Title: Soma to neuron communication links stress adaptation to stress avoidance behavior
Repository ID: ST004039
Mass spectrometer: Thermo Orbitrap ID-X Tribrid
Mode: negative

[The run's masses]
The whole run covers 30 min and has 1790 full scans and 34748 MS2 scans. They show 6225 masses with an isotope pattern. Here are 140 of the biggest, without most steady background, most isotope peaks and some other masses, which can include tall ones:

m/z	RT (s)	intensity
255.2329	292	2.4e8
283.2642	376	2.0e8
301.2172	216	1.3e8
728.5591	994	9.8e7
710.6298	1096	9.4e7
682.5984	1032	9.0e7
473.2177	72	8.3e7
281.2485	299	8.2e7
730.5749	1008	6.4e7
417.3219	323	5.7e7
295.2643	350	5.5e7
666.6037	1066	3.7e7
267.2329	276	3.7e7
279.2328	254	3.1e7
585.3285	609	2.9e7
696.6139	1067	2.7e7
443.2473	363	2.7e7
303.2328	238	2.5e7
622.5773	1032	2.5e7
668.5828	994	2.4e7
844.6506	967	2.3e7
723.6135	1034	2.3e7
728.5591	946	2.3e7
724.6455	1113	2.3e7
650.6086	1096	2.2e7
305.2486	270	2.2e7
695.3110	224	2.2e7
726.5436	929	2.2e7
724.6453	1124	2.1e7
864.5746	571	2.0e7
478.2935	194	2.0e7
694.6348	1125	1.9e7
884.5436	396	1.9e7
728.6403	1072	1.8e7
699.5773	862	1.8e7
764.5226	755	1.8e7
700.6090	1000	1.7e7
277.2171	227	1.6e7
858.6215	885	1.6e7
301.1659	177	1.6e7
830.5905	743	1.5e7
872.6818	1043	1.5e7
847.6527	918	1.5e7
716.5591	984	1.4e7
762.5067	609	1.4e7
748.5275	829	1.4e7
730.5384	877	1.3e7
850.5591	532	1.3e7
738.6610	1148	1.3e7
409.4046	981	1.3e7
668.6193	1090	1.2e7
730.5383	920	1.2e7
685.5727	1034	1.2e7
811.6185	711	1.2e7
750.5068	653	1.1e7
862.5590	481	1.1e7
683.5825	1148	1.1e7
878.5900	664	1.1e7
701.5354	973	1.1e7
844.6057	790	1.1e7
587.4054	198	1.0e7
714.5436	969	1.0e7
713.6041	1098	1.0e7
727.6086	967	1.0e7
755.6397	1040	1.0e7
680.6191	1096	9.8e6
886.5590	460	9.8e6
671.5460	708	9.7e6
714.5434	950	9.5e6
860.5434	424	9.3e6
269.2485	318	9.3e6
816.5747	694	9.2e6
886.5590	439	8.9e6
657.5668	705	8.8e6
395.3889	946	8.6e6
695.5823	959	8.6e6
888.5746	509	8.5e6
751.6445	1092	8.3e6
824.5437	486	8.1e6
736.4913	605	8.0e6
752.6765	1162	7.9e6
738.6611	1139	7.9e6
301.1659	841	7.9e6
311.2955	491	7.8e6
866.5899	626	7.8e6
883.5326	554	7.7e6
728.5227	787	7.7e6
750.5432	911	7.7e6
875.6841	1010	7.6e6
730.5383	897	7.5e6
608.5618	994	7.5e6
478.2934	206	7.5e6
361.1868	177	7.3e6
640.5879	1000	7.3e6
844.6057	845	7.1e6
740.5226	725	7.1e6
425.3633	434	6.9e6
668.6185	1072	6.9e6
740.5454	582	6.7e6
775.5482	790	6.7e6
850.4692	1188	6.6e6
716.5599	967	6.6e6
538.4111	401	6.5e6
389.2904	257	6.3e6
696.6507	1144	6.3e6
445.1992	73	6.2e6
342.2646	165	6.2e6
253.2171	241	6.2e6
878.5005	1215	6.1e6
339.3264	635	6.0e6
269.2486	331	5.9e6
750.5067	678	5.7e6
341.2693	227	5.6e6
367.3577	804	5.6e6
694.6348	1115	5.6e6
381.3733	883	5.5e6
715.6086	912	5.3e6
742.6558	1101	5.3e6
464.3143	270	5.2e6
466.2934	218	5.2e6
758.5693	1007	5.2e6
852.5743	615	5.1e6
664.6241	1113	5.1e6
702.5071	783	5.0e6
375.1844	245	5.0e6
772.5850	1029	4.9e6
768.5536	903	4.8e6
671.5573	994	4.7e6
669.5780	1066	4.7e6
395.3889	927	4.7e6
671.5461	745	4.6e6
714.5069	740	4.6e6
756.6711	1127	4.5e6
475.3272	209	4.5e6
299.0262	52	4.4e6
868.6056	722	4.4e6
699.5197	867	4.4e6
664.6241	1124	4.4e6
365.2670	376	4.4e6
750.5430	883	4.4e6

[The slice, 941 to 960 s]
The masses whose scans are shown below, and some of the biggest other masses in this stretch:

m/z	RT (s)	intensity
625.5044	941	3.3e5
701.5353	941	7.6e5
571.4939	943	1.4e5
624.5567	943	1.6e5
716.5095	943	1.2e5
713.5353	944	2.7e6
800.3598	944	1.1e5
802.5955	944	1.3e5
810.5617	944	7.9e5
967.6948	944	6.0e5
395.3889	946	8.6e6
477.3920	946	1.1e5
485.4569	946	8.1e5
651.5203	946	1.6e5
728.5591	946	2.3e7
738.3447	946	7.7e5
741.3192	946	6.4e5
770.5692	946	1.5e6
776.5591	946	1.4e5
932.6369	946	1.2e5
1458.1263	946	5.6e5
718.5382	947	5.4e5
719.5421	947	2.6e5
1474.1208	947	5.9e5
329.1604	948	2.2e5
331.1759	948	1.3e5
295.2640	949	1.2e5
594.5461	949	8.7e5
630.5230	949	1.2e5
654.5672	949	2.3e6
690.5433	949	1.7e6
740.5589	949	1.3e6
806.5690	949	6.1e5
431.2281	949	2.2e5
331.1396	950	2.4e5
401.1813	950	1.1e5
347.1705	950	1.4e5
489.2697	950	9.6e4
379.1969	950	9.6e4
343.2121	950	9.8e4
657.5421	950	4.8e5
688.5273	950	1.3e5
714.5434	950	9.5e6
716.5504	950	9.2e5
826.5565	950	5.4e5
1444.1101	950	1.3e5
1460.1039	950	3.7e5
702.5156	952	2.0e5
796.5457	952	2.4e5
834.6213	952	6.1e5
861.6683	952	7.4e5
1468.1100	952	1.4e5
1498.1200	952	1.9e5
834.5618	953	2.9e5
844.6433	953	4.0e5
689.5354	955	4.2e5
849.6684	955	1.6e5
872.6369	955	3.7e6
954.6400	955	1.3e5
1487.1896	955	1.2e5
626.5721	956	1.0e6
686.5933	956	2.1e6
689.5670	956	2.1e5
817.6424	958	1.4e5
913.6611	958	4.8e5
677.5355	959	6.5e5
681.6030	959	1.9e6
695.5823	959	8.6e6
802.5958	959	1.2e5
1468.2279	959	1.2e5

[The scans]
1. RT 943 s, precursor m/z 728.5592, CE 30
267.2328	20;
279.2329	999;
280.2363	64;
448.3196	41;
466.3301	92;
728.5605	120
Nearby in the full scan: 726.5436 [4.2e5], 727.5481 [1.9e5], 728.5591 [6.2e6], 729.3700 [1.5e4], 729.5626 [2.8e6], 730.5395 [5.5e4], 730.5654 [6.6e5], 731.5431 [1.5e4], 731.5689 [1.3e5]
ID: A weak lead: PE O-36:2, C41H80NO7P, [M-H]-.
Peaks:
279.2329 C18H31O2-
448.3196 C23H47NO5P-
466.3301 C23H49NO6P-
728.5605 precursor

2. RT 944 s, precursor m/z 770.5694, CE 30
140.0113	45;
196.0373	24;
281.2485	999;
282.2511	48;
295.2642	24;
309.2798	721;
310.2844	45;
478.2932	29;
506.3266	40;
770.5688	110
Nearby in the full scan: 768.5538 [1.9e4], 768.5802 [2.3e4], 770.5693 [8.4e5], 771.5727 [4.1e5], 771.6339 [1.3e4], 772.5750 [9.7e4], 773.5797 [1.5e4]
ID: phosphatidylethanolamine; PE 18:1_20:1; C43H82NO8P; [M-H]-.
Peaks:
140.0113 C2H7NO4P-
281.2485 C18H33O2-
309.2798 C20H37O2-
770.5688 precursor

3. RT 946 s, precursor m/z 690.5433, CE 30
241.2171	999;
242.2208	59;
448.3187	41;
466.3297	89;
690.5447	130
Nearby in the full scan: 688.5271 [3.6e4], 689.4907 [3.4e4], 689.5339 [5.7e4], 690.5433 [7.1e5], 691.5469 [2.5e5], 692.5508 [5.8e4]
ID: The ion is C38H77NO7P-. Likely class: Glycerophospholipids.
Peaks:
241.2171 C15H29O2-
448.3187 C23H47NO5P-
466.3297 C23H49NO6P-
690.5447 precursor

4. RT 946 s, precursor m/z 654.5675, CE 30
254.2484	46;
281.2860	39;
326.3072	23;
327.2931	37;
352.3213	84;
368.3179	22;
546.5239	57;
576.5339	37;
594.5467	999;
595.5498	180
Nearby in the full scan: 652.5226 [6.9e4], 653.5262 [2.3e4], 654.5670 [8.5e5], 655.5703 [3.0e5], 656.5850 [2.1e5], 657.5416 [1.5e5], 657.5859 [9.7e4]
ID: The ion is C39H76NO6-.
Peaks:
254.2484 C16H32NO-
352.3213 C22H42NO2-
546.5239 C36H68NO2-
594.5467 C37H72NO4- loss of C2H4O2

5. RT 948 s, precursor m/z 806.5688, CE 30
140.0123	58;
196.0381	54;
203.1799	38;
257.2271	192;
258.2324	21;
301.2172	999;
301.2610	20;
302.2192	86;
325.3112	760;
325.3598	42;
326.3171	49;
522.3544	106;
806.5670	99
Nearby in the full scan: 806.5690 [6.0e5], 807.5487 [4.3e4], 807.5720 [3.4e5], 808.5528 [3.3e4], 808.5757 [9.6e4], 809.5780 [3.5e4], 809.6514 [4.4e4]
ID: Fragments are those of a phosphatidylethanolamine. Mass fits PE 20:5_21:0, C46H82NO8P, as [M-H]-.
Peaks:
140.0123 C2H7NO4P-
196.0381 C5H11NO5P-
257.2271 C19H29-
301.2172 C20H29O2-
325.3112 C21H41O2-
806.5670 precursor

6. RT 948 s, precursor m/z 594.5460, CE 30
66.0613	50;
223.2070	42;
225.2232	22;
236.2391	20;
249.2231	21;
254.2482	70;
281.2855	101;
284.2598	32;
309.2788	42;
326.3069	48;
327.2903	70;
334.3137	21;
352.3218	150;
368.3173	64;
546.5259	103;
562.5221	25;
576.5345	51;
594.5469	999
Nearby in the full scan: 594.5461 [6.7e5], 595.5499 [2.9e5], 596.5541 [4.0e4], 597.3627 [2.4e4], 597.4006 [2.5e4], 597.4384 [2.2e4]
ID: Elutes with scan 4, and together they fit one molecule, C37H73NO4, as [M+CH3COO]- there and [M-H]- here. So this ion is probably C37H72NO4-.
Peaks:
223.2070 C15H27O-
225.2232 C15H29O-
236.2391 C16H30N-
249.2231 C17H29O-
254.2482 C16H32NO-
281.2855 C19H37O-
284.2598 C17H34NO2-
309.2788 C20H37O2-
326.3069 C20H40NO2-
327.2903 C20H39O3-
352.3218 C22H42NO2-
368.3173 C22H42NO3-
546.5259 C36H68NO2- loss of CH4O2
576.5345 C37H70NO3- loss of H2O
594.5469 precursor

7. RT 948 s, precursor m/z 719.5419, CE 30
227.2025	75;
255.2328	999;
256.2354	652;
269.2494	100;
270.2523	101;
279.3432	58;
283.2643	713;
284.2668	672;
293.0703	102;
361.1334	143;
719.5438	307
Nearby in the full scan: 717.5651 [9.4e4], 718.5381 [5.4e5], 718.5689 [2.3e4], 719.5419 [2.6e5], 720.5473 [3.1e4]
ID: Probably PC 31:0, C39H78NO8P, as [M-H]-. The selected precursor is its M+1 isotope peak.

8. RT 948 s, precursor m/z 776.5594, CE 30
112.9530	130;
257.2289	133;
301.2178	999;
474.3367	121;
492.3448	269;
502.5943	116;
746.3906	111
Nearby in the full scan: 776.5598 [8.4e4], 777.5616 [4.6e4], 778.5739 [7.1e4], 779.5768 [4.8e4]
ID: Ion C45H79NO7P-, likely [M-H]- of C45H80NO7P; structure open. Likely class: Glycerophospholipids.
Peaks:
301.2178 C20H29O2-
492.3448 C25H51NO6P-

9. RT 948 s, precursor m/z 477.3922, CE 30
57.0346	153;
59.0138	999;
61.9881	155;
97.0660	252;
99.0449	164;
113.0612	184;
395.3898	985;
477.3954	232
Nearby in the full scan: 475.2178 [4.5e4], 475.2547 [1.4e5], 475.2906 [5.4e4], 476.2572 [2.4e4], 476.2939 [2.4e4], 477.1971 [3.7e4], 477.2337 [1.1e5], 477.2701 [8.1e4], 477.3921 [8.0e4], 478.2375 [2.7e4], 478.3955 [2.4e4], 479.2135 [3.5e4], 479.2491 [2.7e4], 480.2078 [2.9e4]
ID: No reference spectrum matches. Formula: undetermined. The spectrum may be mixed.

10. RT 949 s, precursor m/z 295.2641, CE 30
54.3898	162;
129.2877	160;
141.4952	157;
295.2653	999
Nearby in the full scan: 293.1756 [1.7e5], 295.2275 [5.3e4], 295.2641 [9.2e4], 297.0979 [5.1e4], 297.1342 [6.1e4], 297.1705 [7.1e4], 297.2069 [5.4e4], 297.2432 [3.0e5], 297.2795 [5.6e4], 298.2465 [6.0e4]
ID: The ion is C19H35O2-. Possibly formed in the source.

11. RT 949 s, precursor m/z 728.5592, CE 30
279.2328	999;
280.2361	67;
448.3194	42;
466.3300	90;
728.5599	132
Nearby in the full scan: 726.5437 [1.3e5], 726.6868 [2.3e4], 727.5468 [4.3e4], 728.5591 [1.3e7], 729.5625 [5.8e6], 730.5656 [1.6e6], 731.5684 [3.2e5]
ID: A weak lead: PE O-36:2, C41H80NO7P, [M-H]-.
Peaks:
279.2328 C18H31O2-
448.3194 C23H47NO5P-
466.3300 C23H49NO6P-
728.5599 precursor

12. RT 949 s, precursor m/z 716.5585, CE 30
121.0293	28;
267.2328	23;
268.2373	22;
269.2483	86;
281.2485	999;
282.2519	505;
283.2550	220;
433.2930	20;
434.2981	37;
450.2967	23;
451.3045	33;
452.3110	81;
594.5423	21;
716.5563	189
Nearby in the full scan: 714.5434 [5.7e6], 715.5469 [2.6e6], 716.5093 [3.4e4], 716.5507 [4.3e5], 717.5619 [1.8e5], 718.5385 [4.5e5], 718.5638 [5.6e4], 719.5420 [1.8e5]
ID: Ion C40H79NO7P-, likely [M-H]- of C40H80NO7P; structure open. Likely class: Glycerophospholipids.
Peaks:
269.2483 C17H33O2-
281.2485 C18H33O2-
716.5563 precursor

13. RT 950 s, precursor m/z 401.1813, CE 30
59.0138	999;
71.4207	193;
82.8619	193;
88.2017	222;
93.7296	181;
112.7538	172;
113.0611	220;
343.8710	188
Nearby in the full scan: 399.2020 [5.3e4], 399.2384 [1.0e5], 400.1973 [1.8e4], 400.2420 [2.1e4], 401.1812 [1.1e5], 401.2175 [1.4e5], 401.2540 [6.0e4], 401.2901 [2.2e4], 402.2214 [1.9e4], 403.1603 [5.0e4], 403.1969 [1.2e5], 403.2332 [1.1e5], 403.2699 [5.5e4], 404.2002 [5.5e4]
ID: Tentative composition C19H29O9-. The spectrum may be mixed.
Peaks:
59.0138 C2H3O2-
113.0611 C6H9O2-

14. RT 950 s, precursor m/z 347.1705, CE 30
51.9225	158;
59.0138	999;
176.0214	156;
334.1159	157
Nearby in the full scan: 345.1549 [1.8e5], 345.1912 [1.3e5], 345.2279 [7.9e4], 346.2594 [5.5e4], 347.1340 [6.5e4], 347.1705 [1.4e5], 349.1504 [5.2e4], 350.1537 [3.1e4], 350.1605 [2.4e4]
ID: Tentative composition C16H27O8-.
Peaks:
59.0138 C2H3O2-

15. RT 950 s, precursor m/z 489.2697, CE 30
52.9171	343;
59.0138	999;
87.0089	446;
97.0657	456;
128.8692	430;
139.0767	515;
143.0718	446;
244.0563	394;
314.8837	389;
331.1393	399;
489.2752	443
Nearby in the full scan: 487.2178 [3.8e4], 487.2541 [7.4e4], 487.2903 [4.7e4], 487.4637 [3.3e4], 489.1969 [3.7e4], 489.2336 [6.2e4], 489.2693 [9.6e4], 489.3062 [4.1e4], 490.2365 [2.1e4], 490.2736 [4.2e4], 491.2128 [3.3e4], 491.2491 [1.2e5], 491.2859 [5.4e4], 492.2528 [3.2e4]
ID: Tentative composition C24H41O10-. Another ion of the same compound would help confirm this. The spectrum may be mixed.
Peaks:
59.0138 C2H3O2-
87.0089 C3H3O3-
97.0657 C6H9O-
139.0767 C8H11O2-
143.0718 C7H11O3-
331.1393 C15H23O8-
489.2752 precursor

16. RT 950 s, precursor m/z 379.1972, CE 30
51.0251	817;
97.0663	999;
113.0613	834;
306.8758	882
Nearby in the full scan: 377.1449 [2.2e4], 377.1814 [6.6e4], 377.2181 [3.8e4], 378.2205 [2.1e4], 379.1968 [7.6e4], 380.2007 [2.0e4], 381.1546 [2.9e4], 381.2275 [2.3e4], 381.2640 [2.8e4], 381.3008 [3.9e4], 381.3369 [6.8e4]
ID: Tentative composition C17H31O9-. This scan alone may not settle the call.
Peaks:
97.0663 C6H9O-
113.0613 C6H9O2-

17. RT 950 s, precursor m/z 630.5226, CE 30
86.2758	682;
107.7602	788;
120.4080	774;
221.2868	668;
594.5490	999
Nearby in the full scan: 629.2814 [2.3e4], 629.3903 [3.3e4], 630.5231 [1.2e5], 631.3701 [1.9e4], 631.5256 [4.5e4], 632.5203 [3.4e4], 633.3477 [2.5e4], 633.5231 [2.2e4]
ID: Elutes with scan 4, and together they fit one molecule, C37H73NO4, as [M+CH3COO]- there and [M+Cl]- here. The ion is then C37H73ClNO4-.

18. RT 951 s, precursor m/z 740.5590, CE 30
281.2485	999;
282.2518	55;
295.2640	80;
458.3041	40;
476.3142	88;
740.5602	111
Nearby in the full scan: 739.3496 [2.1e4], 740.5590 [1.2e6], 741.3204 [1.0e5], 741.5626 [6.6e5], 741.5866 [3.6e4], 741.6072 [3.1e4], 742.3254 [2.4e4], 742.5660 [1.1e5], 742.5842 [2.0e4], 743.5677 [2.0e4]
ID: Tentative composition C42H79NO7P-.
Peaks:
281.2485 C18H33O2-
295.2640 C19H35O2-
458.3041 C24H45NO5P-
476.3142 C24H47NO6P-
740.5602 precursor

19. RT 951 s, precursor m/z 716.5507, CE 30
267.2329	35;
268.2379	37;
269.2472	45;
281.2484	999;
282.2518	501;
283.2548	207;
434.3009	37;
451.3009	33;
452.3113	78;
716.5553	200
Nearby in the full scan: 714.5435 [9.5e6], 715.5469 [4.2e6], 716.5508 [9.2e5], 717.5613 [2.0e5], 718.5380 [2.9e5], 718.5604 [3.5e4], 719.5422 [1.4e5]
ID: Tentative composition C40H77NO7P-.

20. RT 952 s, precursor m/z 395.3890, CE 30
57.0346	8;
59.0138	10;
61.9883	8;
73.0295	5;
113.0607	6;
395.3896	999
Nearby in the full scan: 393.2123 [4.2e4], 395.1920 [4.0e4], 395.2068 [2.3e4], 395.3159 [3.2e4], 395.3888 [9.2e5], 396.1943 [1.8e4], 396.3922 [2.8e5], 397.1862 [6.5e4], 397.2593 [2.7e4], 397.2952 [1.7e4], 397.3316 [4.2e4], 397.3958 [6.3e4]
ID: The ion is C26H51O2-. Likely class: Fatty Acyls.
Peaks:
57.0346 C3H5O-
59.0138 C2H3O2-
73.0295 C3H5O2-
113.0607 C6H9O2-
395.3896 precursor

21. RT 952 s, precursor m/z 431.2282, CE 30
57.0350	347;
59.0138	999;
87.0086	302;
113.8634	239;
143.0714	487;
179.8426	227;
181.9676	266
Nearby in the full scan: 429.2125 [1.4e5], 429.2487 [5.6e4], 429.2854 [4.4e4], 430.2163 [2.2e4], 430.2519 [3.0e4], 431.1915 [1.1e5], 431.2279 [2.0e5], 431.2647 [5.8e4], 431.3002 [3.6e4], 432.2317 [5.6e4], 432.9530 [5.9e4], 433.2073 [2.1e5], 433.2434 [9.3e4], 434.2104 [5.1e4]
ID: The ion is C21H35O9-.
Peaks:
57.0350 C3H5O-
59.0138 C2H3O2-
87.0086 C3H3O3-
143.0714 C7H11O3-

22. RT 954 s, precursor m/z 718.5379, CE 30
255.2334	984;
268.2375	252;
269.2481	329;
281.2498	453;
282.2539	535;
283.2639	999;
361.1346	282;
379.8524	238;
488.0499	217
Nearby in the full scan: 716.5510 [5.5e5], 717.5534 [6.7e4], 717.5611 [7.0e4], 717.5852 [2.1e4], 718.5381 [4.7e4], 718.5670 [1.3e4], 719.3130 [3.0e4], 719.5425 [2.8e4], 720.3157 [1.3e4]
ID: [M-H]- of PC 31:0, C39H78NO8P.
Peaks:
255.2334 C16H31O2-
269.2481 C17H33O2-
283.2639 C18H35O2-

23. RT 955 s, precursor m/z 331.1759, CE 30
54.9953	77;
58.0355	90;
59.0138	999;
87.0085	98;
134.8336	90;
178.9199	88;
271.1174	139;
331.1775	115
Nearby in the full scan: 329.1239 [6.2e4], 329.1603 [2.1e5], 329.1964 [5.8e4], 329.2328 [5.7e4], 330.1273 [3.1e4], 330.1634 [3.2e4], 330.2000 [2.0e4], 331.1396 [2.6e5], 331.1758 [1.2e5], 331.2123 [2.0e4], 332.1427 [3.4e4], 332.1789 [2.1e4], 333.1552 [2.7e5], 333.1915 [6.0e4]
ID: The ion is C16H27O7-.
Peaks:
59.0138 C2H3O2-
87.0085 C3H3O3-
331.1775 precursor

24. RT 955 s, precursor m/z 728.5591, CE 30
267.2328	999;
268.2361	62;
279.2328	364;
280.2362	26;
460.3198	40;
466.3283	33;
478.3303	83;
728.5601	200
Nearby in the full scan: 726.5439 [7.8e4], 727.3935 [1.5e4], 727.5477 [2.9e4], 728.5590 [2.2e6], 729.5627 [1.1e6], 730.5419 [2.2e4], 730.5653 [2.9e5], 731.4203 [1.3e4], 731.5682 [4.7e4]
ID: Ion C41H79NO7P-, likely [M-H]- of C41H80NO7P; structure open. Likely class: Glycerophospholipids.
Peaks:
267.2328 C17H31O2-
279.2328 C18H31O2-
478.3303 C24H49NO6P-
728.5601 precursor

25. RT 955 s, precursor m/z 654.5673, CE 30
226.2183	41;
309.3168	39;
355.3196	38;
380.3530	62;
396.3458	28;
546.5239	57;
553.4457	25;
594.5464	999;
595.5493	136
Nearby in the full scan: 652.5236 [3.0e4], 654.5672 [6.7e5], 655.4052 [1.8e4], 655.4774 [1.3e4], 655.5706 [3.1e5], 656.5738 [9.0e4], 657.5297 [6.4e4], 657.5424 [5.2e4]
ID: The ion is C39H76NO6-.
Peaks:
226.2183 C14H28NO-
380.3530 C24H46NO2-
546.5239 C36H68NO2-
594.5464 C37H72NO4- loss of C2H4O2

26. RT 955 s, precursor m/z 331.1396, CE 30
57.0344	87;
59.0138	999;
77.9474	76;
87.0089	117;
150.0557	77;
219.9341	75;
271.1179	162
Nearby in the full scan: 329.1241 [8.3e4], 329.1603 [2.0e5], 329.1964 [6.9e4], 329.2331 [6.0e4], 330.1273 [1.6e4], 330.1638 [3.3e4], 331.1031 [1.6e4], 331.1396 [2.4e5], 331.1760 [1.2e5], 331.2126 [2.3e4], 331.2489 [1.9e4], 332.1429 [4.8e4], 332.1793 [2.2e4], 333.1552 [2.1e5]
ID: The ion is C15H23O8-.
Peaks:
57.0344 C3H5O-
59.0138 C2H3O2-
87.0089 C3H3O3-
271.1179 C13H19O6- loss of C2H4O2

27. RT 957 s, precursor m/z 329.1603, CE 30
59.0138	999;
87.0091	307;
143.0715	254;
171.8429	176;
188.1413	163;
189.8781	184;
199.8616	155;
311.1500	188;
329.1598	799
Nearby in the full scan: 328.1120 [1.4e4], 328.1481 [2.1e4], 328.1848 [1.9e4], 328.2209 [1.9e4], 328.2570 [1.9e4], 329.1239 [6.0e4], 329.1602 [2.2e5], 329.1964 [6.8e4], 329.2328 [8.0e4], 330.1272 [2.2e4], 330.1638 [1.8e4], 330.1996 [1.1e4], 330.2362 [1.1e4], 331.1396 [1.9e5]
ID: Tentative composition C16H25O7-.
Peaks:
59.0138 C2H3O2-
87.0091 C3H3O3-
143.0715 C7H11O3-
311.1500 C16H23O6- loss of H2O
329.1598 precursor

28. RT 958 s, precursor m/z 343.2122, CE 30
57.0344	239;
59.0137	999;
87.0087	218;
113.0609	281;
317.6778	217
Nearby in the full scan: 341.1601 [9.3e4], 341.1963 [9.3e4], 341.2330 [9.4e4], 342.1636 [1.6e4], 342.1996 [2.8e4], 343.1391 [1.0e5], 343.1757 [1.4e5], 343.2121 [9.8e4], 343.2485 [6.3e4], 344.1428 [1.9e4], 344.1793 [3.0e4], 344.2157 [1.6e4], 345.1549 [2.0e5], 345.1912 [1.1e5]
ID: The ion is C18H31O6-.
Peaks:
57.0344 C3H5O-
59.0137 C2H3O2-
87.0087 C3H3O3-
113.0609 C6H9O2-

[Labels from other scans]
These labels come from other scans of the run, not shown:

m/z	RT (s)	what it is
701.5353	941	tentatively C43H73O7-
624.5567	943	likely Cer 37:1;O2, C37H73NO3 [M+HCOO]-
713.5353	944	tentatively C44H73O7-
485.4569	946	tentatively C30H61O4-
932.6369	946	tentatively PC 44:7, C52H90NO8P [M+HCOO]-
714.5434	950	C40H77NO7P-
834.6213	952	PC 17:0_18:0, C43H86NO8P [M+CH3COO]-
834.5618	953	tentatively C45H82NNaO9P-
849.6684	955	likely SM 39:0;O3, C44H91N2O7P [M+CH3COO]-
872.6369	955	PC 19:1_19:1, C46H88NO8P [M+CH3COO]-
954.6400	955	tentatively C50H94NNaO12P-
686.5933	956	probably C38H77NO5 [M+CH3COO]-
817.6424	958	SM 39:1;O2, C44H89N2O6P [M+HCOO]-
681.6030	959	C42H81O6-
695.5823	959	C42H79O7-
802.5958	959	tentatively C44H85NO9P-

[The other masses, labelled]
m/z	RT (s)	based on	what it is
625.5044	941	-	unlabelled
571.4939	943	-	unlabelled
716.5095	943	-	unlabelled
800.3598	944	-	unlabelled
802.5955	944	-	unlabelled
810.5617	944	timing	probably [M-H+CH3COONa]- of the molecule that gives 728.5591 (tentatively PE O-36:2)
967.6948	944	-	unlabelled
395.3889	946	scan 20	C26H51O2-
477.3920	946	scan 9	unlabelled
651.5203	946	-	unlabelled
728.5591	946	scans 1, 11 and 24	tentatively PE O-36:2, C41H80NO7P [M-H]-
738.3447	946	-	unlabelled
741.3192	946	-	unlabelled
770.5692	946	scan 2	PE 18:1_20:1, C43H82NO8P [M-H]-
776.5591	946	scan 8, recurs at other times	probably C45H80NO7P [M-H]- (perhaps background, or a peak's tail)
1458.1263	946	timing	probably [2M-H]- of the molecule that gives 728.5591 (tentatively PE O-36:2)
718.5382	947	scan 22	PC 31:0, C39H78NO8P [M-H]-
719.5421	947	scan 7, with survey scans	probably an isotope peak of 718.5382
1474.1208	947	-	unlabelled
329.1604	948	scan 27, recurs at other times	tentatively C16H25O7- (perhaps background, or a peak's tail)
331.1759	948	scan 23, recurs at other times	C16H27O7- (perhaps background, or a peak's tail)
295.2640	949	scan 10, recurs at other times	probably C19H35O2- (perhaps background, or a peak's tail)
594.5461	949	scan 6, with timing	probably [M-H]- of the molecule that gives 654.5672 (C37H73NO4)
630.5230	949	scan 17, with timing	probably [M+Cl]- of the molecule that gives 654.5672 (C37H73NO4)
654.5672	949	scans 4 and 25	C39H76NO6-, which with 594.5461, 630.5230 and 657.5421 fits [M+CH3COO]- of C37H73NO4
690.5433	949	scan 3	C38H77NO7P-
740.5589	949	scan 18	tentatively C42H79NO7P-
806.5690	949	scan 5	PE 20:5_21:0, C46H82NO8P [M-H]-
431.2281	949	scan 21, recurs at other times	C21H35O9- (perhaps background, or a peak's tail)
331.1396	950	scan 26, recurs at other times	C15H23O8- (perhaps background, or a peak's tail)
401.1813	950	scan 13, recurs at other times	tentatively C19H29O9- (the spectrum may be mixed) (perhaps background, or a peak's tail)
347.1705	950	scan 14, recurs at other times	tentatively C16H27O8- (perhaps background, or a peak's tail)
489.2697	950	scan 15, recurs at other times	tentatively C24H41O10- (the spectrum may be mixed) (perhaps background, or a peak's tail)
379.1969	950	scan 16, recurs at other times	tentatively C17H31O9- (perhaps background, or a peak's tail)
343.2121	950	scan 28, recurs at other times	C18H31O6- (perhaps background, or a peak's tail)
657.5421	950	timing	probably [M+NO3]- of the molecule that gives 654.5672 (C37H73NO4)
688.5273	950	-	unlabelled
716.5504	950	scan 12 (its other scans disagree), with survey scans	probably an isotope peak of 714.5434, and not the ion that its scan alone suggests
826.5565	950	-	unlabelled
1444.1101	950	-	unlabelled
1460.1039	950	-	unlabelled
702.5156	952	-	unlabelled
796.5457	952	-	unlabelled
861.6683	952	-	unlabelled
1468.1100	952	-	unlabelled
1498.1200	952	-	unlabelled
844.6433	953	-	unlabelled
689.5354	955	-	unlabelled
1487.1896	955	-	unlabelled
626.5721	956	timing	probably [M-H]- of the molecule that gives 686.5933 (C38H77NO5)
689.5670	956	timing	probably [M+NO3]- of the molecule that gives 686.5933 (C38H77NO5)
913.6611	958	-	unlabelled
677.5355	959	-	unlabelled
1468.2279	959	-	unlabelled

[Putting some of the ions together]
- At 946 s, 3 masses probably come from one molecule, tentatively PE O-36:2 (C41H80NO7P): 728.5591 [M-H]-, 810.5617 [M-H+CH3COONa]- and 1458.1263 [2M-H]-.
- At 949 s, 4 masses probably come from one molecule, C37H73NO4: 654.5672 [M+CH3COO]-, 594.5461 [M-H]-, 630.5230 [M+Cl]- and 657.5421 [M+NO3]-.
- At 956 s, 3 masses probably come from one molecule, C38H77NO5: 686.5933 [M+CH3COO]-, 626.5721 [M-H]- and 689.5670 [M+NO3]-.